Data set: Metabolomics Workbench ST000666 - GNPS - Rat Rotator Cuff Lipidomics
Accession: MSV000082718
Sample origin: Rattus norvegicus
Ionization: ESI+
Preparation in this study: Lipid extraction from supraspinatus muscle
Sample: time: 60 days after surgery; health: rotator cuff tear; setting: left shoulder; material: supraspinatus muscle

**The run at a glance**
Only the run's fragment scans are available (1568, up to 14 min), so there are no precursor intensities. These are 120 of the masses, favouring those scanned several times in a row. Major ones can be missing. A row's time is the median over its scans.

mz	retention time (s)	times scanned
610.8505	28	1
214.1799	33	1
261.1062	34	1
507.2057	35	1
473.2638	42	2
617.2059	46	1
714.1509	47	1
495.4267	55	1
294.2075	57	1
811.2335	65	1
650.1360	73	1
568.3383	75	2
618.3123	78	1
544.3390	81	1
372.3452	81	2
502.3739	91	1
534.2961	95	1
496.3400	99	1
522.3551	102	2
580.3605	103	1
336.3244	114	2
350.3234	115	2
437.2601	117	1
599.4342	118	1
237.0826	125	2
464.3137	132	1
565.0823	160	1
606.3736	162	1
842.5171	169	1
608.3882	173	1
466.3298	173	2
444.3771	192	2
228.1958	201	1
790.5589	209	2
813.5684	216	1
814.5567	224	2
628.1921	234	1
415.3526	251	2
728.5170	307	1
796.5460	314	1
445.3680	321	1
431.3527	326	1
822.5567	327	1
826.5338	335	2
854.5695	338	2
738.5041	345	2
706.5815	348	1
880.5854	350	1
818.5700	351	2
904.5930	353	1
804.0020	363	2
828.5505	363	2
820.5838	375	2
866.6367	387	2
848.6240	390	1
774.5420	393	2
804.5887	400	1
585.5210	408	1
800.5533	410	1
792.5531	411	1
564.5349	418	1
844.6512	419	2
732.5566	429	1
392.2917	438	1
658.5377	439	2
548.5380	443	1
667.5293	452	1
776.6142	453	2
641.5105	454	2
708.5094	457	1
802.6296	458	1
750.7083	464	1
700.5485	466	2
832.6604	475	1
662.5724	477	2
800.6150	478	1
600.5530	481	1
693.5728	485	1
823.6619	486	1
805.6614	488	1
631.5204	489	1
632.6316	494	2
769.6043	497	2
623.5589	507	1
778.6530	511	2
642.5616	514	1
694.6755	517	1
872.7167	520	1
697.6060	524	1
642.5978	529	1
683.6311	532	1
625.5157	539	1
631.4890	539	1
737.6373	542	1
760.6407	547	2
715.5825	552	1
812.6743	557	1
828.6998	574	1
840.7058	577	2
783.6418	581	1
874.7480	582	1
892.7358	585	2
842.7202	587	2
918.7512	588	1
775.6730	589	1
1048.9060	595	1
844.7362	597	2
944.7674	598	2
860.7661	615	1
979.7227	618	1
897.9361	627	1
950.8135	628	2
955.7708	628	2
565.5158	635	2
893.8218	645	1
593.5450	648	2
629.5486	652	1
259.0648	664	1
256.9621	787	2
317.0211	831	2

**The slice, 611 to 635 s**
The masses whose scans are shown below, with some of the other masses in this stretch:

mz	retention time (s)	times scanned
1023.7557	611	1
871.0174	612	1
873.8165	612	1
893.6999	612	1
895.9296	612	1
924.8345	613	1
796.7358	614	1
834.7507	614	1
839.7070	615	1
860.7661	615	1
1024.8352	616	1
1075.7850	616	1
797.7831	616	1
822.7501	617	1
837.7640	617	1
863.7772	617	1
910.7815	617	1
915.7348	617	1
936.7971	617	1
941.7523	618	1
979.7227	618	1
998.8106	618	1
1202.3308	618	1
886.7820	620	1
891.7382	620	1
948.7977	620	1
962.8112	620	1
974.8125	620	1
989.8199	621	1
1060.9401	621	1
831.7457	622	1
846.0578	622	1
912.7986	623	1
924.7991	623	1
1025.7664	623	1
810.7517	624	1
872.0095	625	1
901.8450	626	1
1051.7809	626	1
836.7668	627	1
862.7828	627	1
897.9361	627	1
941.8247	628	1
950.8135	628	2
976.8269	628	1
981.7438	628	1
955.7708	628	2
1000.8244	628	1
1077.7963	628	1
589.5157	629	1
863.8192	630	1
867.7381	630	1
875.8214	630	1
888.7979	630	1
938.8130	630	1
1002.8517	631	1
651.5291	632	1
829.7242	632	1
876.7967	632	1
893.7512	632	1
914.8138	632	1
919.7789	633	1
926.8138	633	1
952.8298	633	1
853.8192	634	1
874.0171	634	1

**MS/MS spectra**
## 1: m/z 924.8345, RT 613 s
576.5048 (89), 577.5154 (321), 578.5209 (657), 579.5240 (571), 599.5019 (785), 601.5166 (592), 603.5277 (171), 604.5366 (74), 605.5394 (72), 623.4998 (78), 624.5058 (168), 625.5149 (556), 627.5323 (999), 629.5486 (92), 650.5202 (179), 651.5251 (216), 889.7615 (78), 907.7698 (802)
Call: Ion formula probably C60H110NO5+. This ion alone may not settle the call.

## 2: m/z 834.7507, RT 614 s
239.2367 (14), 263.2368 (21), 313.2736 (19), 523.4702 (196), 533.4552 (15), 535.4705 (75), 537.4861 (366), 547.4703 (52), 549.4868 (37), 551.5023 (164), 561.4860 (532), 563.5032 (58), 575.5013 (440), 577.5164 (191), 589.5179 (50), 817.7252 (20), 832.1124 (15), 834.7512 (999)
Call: triacylglycerol; TG 49:2; C52H96O6; [M+NH4]+. Sum composition; the individual chains are not resolved.
Peak formulas, by exact mass: 523.4702 C33H63O4+; 535.4705 C34H63O4+; 537.4861 C34H65O4+; 547.4703 C35H63O4+; 549.4868 C35H65O4+; 551.5023 C35H67O4+; 561.4860 C36H65O4+; 563.5032 C36H67O4+; 575.5013 C37H67O4+; 589.5179 C38H69O4+; 834.7512 C52H100NO6+ (precursor)

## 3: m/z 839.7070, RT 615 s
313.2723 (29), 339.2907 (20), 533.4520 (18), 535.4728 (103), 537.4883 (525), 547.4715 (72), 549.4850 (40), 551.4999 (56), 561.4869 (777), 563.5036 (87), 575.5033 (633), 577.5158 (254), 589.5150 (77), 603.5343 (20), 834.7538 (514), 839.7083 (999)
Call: Appears at about the same time as scan 2, and together they fit one molecule, C52H96O6, as [M+NH4]+ there and [M+Na]+ here. So this ion is probably C52H96NaO6+.
Peak formulas, by exact mass: 549.4850 C33H66NaO4+; 551.4999 C33H68NaO4+; 577.5158 C35H70NaO4+; 589.5150 C36H70NaO4+; 839.7083 C52H96NaO6+ (precursor)

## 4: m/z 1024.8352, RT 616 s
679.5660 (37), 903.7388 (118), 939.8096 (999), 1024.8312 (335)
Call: Ion formula probably C67H110NO6+. A better scan would help confirm this. Confidence 0.71.
Peak formulas, by exact mass: 939.8096 C63H105NO4+•; 1024.8312 C67H110NO6+ (precursor)

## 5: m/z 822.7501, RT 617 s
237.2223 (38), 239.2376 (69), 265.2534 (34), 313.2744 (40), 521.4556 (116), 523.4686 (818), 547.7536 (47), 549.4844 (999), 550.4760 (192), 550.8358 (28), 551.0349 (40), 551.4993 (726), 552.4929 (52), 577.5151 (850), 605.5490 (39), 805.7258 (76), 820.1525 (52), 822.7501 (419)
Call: Lipid: TG 48:1 (C51H96O6, [M+NH4]+). Sum composition; the individual chains are not resolved.
Peak formulas, by exact mass: 239.2376 C16H31O+; 313.2744 C19H37O3+; 521.4556 C33H61O4+; 805.7258 C51H97O6+ (loss of NH3); 822.7501 C51H100NO6+ (precursor)

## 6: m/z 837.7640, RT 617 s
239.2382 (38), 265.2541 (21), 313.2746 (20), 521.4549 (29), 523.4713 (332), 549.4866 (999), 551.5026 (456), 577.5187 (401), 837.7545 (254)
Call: Ion formula probably C51H101N2O6+. This ion alone may not settle the call. Confidence 0.89.
Peak formulas, by exact mass: 523.4713 C33H63O4+; 551.5026 C35H67O4+

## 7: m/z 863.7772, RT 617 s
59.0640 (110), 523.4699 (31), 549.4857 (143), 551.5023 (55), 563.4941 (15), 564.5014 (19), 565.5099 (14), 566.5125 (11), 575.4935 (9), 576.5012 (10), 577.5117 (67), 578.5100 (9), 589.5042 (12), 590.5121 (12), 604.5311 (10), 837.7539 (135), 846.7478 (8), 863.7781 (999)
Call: Ion formula probably C53H103N2O6+. This ion alone may not settle the call.

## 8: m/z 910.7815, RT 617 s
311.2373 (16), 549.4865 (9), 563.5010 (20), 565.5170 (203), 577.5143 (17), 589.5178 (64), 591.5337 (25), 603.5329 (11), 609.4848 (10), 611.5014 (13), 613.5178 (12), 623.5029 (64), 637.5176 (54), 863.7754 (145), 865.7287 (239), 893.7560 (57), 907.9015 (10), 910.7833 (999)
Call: Ion formula C58H104NO6+; adduct and structure open. Confidence 0.98.
Peak formulas, by exact mass: 311.2373 C22H31O+; 563.5010 C36H67O4+; 565.5170 C36H69O4+; 589.5178 C38H69O4+; 591.5337 C38H71O4+; 603.5329 C39H71O4+; 611.5014 C40H67O4+; 613.5178 C40H69O4+; 623.5029 C41H67O4+; 637.5176 C42H69O4+; 863.7754 C57H101NO4+•; 865.7287 C56H97O6+ (loss of C2H7N); 893.7560 C58H101O6+ (loss of NH3); 910.7833 C58H104NO6+ (precursor)

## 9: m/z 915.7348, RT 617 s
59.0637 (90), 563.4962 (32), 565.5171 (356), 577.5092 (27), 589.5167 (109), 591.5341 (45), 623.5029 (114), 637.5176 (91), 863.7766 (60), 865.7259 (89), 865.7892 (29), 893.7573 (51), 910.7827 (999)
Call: Ion formula probably C58H100NaO6+. This ion alone may not settle the call.

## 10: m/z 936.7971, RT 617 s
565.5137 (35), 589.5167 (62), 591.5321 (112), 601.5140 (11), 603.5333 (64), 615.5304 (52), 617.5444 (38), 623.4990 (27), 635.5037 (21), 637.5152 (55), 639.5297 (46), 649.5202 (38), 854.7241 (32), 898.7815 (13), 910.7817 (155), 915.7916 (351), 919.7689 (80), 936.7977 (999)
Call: Ion formula C60H106NO6+; adduct and structure open.

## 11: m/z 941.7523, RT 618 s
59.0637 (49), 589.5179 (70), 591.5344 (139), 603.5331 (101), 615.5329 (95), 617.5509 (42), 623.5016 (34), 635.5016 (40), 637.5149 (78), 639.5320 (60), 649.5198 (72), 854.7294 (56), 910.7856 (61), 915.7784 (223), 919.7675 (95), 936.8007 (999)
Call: Ion formula C60H102NaO6+; adduct and structure open. This ion alone may not settle the call. Some main peaks are unassigned, so the spectrum may be mixed.

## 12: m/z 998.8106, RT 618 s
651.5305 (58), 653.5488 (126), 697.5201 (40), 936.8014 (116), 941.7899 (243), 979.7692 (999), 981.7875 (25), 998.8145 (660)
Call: Ion formula probably C63H109NNaO6+. This ion alone may not settle the call.

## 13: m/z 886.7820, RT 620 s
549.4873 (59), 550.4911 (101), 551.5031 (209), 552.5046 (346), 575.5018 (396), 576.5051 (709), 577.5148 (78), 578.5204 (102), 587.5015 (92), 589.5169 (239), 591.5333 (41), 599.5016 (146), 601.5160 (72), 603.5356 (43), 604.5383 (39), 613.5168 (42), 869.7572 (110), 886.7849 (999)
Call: Lipid: TG 53:4 (C56H100O6, [M+NH4]+).
Peak formulas, by exact mass: 549.4873 C35H65O4+; 551.5031 C35H67O4+; 575.5018 C37H67O4+; 587.5015 C38H67O4+; 589.5169 C38H69O4+; 591.5333 C38H71O4+; 599.5016 C39H67O4+; 603.5356 C39H71O4+; 613.5168 C40H69O4+; 869.7572 C56H101O6+ (loss of NH3); 886.7849 C56H104NO6+ (precursor)

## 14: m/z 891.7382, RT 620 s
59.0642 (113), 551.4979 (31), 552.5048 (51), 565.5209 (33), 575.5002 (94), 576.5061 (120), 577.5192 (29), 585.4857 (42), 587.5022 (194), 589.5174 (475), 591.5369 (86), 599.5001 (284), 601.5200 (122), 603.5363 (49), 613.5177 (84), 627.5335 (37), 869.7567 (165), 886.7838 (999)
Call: Elutes with scan 13, and the two masses fit one molecule, C56H100O6, as [M+NH4]+ there and [M+Na]+ here. The ion is then C56H100NaO6+.

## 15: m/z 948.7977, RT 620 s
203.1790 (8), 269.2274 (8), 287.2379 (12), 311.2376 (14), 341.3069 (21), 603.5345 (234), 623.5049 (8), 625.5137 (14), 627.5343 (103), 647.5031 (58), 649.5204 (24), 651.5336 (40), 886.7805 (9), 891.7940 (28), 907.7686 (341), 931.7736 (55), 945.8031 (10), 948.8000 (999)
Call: Ion formula C61H106NO6+; adduct and structure open. Confidence 1.00.
Peak formulas, by exact mass: 311.2376 C22H31O+; 341.3069 C21H41O3+; 603.5345 C39H71O4+; 627.5343 C41H71O4+; 647.5031 C43H67O4+; 649.5204 C43H69O4+; 651.5336 C43H71O4+; 907.7686 C58H101NO6+•; 931.7736 C61H103O6+ (loss of NH3); 948.8000 C61H106NO6+ (precursor)

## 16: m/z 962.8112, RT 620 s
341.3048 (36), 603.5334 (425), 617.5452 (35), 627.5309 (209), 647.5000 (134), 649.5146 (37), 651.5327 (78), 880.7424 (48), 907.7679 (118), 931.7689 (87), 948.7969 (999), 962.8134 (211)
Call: Lipid: TG 59:8 (C62H104O6, [M+NH4]+). Only the total of carbons and double bonds is known.
Peak formulas, by exact mass: 603.5334 C39H71O4+; 651.5327 C43H71O4+; 880.7424 C56H98NO6+ (loss of C6H10); 907.7679 C58H101NO6+•; 962.8134 C62H108NO6+ (precursor)

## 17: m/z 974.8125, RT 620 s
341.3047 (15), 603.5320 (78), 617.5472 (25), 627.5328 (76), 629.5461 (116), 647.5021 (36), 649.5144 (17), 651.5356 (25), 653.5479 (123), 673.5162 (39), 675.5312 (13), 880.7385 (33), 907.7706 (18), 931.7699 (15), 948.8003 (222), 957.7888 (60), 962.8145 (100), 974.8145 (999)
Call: Ion formula C63H108NO6+; adduct and structure open. Confidence 0.94.
Peak formulas, by exact mass: 341.3047 C21H41O3+; 627.5328 C41H71O4+; 647.5021 C43H67O4+; 651.5356 C43H71O4+; 653.5479 C43H73O4+; 673.5162 C45H69O4+; 880.7385 C56H98NO6+ (loss of C7H10); 948.8003 C61H106NO6+ (loss of C2H2); 957.7888 C63H105O6+ (loss of NH3); 974.8145 C63H108NO6+ (precursor)

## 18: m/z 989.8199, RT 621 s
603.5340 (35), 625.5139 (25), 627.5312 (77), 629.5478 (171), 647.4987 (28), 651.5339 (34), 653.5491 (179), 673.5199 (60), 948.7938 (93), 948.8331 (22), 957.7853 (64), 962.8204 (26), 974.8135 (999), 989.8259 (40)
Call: Ion formula probably C63H109N2O6+. This ion alone may not settle the call.

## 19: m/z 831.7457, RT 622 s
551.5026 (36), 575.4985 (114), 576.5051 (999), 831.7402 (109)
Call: Ion formula probably C53H99O6+. A better scan would help confirm this. Some main peaks are unassigned, so the spectrum may be mixed.

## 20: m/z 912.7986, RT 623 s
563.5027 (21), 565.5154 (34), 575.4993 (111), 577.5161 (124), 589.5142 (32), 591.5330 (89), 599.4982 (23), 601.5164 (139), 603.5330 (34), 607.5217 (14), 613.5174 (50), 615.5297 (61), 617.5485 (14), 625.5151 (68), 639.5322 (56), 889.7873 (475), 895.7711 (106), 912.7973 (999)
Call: Ion formula C58H106NO6+; adduct and structure open. A better scan would help confirm this.

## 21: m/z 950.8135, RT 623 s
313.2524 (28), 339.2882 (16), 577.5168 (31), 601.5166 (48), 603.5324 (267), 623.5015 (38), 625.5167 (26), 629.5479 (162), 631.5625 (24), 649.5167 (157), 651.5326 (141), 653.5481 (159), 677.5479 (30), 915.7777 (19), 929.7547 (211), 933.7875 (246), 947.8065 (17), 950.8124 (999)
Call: triacylglycerol; TG 58:7; C61H104O6; [M+NH4]+.
Peak formulas, by exact mass: 313.2524 C22H33O+; 339.2882 C21H39O3+; 577.5168 C37H69O4+; 601.5166 C39H69O4+; 603.5324 C39H71O4+; 623.5015 C41H67O4+; 625.5167 C41H69O4+; 629.5479 C41H73O4+; 649.5167 C43H69O4+; 651.5326 C43H71O4+; 653.5481 C43H73O4+; 677.5479 C45H73O4+; 915.7777 C61H103O5+ (loss of H2O + NH3); 933.7875 C61H105O6+ (loss of NH3); 950.8124 C61H108NO6+ (precursor)

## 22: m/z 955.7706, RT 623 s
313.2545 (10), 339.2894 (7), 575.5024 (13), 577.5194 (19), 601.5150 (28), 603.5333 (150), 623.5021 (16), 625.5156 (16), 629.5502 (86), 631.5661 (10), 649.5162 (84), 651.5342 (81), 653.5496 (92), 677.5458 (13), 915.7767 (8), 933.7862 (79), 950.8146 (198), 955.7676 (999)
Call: Comes out with scan 21, and the two masses fit one molecule, C61H104O6, as [M+NH4]+ there and [M+Na]+ here. The ion is then C61H104NaO6+.
Peak formulas, by exact mass: 313.2545 C22H33O+; 601.5150 C37H70NaO4+; 625.5156 C39H70NaO4+; 649.5162 C41H70NaO4+; 677.5458 C43H74NaO4+; 955.7676 C61H104NaO6+ (precursor)

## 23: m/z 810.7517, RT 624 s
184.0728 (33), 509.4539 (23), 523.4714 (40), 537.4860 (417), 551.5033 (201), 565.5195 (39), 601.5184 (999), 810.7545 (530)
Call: triacylglycerol; TG 47:0; C50H96O6; [M+NH4]+. Only the total of carbons and double bonds is known.
Peak formulas, by exact mass: 537.4860 C34H65O4+; 551.5033 C35H67O4+; 810.7545 C50H100NO6+ (precursor)

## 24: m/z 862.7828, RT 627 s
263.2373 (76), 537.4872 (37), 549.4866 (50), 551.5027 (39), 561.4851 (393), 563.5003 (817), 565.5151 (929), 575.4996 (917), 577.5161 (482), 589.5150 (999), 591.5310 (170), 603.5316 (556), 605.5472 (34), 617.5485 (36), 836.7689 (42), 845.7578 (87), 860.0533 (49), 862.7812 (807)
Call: [M+NH4]+ of TG 51:2, C54H100O6 (rule-based lipid annotation). Only the total of carbons and double bonds is known.
Peak formulas, by exact mass: 263.2373 C18H31O+; 549.4866 C35H65O4+; 836.7689 C52H102NO6+ (loss of C2H2); 845.7578 C54H101O6+ (loss of NH3); 862.7812 C54H104NO6+ (precursor)

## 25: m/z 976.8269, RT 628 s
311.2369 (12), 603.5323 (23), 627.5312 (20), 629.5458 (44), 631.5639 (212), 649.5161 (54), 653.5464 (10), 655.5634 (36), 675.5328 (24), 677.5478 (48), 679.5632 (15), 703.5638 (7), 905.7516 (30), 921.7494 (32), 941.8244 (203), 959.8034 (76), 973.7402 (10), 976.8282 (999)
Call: Ion formula C63H110NO6+; adduct and structure open. Confidence 0.99. Likely class: Glycerolipids.
Peak formulas, by exact mass: 311.2369 C22H31O+; 603.5323 C39H71O4+; 631.5639 C41H75O4+; 655.5634 C43H75O4+; 675.5328 C45H71O4+; 677.5478 C45H73O4+; 679.5632 C45H75O4+; 905.7516 C58H99NO6+•; 941.8244 C63H107NO4+•; 959.8034 C63H107O6+ (loss of NH3); 976.8282 C63H110NO6+ (precursor)

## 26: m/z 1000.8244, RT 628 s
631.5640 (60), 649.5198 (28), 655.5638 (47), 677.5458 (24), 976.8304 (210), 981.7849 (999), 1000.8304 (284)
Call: Ion formula probably C63H111NNaO6+. This ion alone may not settle the call. Some main peaks are unassigned, so the spectrum may be mixed.

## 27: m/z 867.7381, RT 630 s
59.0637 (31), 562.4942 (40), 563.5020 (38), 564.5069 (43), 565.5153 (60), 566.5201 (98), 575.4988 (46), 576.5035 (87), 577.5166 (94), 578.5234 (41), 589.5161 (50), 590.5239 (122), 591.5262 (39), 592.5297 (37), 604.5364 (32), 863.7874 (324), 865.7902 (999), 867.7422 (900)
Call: Comes out with scan 24, and together they fit one molecule, C54H100O6, as [M+NH4]+ there and [M+Na]+ here. Going by this scan only: Ion formula probably C56H99O6+. A better scan would help confirm this. Some main peaks are unassigned, so the spectrum may be mixed.

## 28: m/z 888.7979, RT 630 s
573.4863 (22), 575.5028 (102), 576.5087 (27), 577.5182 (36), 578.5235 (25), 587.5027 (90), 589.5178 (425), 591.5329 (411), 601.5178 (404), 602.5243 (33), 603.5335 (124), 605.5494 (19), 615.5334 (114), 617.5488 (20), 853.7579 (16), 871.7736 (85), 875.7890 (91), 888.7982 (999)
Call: Level 3: TG 53:3 | C56H102O6 | [M+NH4]+.
Peak formulas, by exact mass: 573.4863 C37H65O4+; 575.5028 C37H67O4+; 577.5182 C37H69O4+; 587.5027 C38H67O4+; 589.5178 C38H69O4+; 591.5329 C38H71O4+; 601.5178 C39H69O4+; 603.5335 C39H71O4+; 605.5494 C39H73O4+; 615.5334 C40H71O4+; 617.5488 C40H73O4+; 871.7736 C56H103O6+ (loss of NH3); 888.7982 C56H106NO6+ (precursor)

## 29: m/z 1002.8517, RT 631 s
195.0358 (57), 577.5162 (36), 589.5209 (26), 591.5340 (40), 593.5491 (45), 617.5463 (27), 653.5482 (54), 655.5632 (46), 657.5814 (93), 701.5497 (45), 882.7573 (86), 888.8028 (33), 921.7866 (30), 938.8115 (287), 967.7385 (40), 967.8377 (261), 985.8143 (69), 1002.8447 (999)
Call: Ion formula probably C65H112NO6+. A better scan would help confirm this. Confidence 0.82.
Peak formulas, by exact mass: 589.5209 C38H69O4+; 591.5340 C38H71O4+; 593.5491 C38H73O4+; 653.5482 C43H73O4+; 657.5814 C43H77O4+; 701.5497 C47H73O4+; 882.7573 C56H100NO6+; 888.8028 C56H106NO6+; 938.8115 C64H106O4+•; 967.8377 C65H109NO4+•; 1002.8447 C65H112NO6+ (precursor)

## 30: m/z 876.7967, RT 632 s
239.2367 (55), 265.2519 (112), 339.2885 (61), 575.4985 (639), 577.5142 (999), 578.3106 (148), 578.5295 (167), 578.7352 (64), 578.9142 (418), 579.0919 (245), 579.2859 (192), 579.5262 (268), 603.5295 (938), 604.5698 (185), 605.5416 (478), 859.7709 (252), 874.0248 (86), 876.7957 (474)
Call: Ion formula probably C55H106NO6+. This ion alone may not settle the call.

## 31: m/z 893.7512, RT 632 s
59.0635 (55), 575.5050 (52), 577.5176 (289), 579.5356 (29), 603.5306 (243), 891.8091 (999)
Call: Comes out with scan 28, and together they fit one molecule, C56H102O6, as [M+NH4]+ there and [M+Na]+ here. So this ion is probably C56H102NaO6+.

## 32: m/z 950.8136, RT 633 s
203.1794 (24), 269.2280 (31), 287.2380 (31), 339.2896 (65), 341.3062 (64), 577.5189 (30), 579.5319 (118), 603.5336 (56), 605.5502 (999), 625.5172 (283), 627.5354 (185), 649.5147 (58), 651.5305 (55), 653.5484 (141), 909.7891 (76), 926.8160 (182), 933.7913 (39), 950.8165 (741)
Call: [M+NH4]+ of TG 58:7, C61H104O6 (rule-based lipid annotation).
Peak formulas, by exact mass: 339.2896 C21H39O3+; 341.3062 C21H41O3+; 603.5336 C39H71O4+; 605.5502 C39H73O4+; 625.5172 C41H69O4+; 627.5354 C41H71O4+; 653.5484 C43H73O4+; 909.7891 C59H105O6+ (loss of C2H3N); 950.8165 C61H108NO6+ (precursor)

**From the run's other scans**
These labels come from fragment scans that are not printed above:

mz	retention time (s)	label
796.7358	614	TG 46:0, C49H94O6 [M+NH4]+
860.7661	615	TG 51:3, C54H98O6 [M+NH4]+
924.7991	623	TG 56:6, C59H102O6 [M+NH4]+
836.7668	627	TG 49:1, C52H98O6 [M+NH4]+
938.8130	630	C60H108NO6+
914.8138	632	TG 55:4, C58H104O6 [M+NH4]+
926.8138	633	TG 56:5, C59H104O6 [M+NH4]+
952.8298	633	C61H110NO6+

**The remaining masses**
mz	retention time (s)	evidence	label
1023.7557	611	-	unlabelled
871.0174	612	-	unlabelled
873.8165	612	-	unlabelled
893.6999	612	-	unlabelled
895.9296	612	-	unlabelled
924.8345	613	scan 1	tentatively C60H110NO5+
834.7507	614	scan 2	TG 49:2, C52H96O6 [M+NH4]+
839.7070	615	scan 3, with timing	probably [M+Na]+ of the molecule that gives 834.7507 (TG 49:2)
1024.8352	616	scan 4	tentatively C67H110NO6+
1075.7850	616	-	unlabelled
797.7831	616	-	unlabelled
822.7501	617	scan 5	TG 48:1, C51H96O6 [M+NH4]+
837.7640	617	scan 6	tentatively C51H101N2O6+
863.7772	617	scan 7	tentatively C53H103N2O6+
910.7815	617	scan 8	C58H104NO6+
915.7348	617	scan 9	tentatively C58H100NaO6+
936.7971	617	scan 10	probably C60H106NO6+
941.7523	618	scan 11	probably C60H102NaO6+ (the spectrum may be mixed)
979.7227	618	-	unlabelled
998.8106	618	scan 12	tentatively C63H109NNaO6+
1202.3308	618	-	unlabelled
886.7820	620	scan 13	TG 53:4, C56H100O6 [M+NH4]+
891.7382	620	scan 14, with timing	probably [M+Na]+ of the molecule that gives 886.7820 (TG 53:4)
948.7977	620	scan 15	C61H106NO6+
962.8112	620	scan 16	TG 59:8, C62H104O6 [M+NH4]+
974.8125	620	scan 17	C63H108NO6+
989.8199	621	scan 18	tentatively C63H109N2O6+
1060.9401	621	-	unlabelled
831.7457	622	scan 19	tentatively C53H99O6+ (the spectrum may be mixed)
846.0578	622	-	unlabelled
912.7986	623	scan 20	probably C58H106NO6+
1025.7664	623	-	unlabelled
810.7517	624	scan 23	TG 47:0, C50H96O6 [M+NH4]+
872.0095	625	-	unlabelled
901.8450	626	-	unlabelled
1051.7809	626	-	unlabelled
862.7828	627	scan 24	TG 51:2, C54H100O6 [M+NH4]+
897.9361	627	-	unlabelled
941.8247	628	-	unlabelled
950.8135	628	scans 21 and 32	TG 58:7, C61H104O6 [M+NH4]+
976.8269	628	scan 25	C63H110NO6+
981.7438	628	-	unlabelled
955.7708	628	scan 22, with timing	probably [M+Na]+ of the molecule that gives 950.8135 (TG 58:7)
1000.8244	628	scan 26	tentatively C63H111NNaO6+ (the spectrum may be mixed)
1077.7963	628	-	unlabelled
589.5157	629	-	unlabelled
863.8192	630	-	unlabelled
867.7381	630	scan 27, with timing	tentatively C56H99O6+ (the spectrum may be mixed), though it may just be [M+Na]+ of the molecule that gives 862.7828 (TG 51:2)
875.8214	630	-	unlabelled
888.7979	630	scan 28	TG 53:3, C56H102O6 [M+NH4]+
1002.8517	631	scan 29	tentatively C65H112NO6+
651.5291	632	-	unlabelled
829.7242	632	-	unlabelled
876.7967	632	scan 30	tentatively C55H106NO6+
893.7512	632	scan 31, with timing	probably [M+Na]+ of the molecule that gives 888.7979 (TG 53:3)
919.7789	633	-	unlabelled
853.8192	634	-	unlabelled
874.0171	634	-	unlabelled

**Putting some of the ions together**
- At 614 s, 2 masses probably come from one molecule, TG 49:2 (C52H96O6): 834.7507 [M+NH4]+ and 839.7070 [M+Na]+.
- At 620 s, 2 masses probably come from one molecule, TG 53:4 (C56H100O6): 886.7820 [M+NH4]+ and 891.7382 [M+Na]+.
- At 628 s, 2 masses probably come from one molecule, TG 58:7 (C61H104O6): 950.8135 [M+NH4]+ and 955.7708 [M+Na]+.
- At 630 s, 2 masses probably come from one molecule, TG 53:3 (C56H102O6): 888.7979 [M+NH4]+ and 893.7512 [M+Na]+.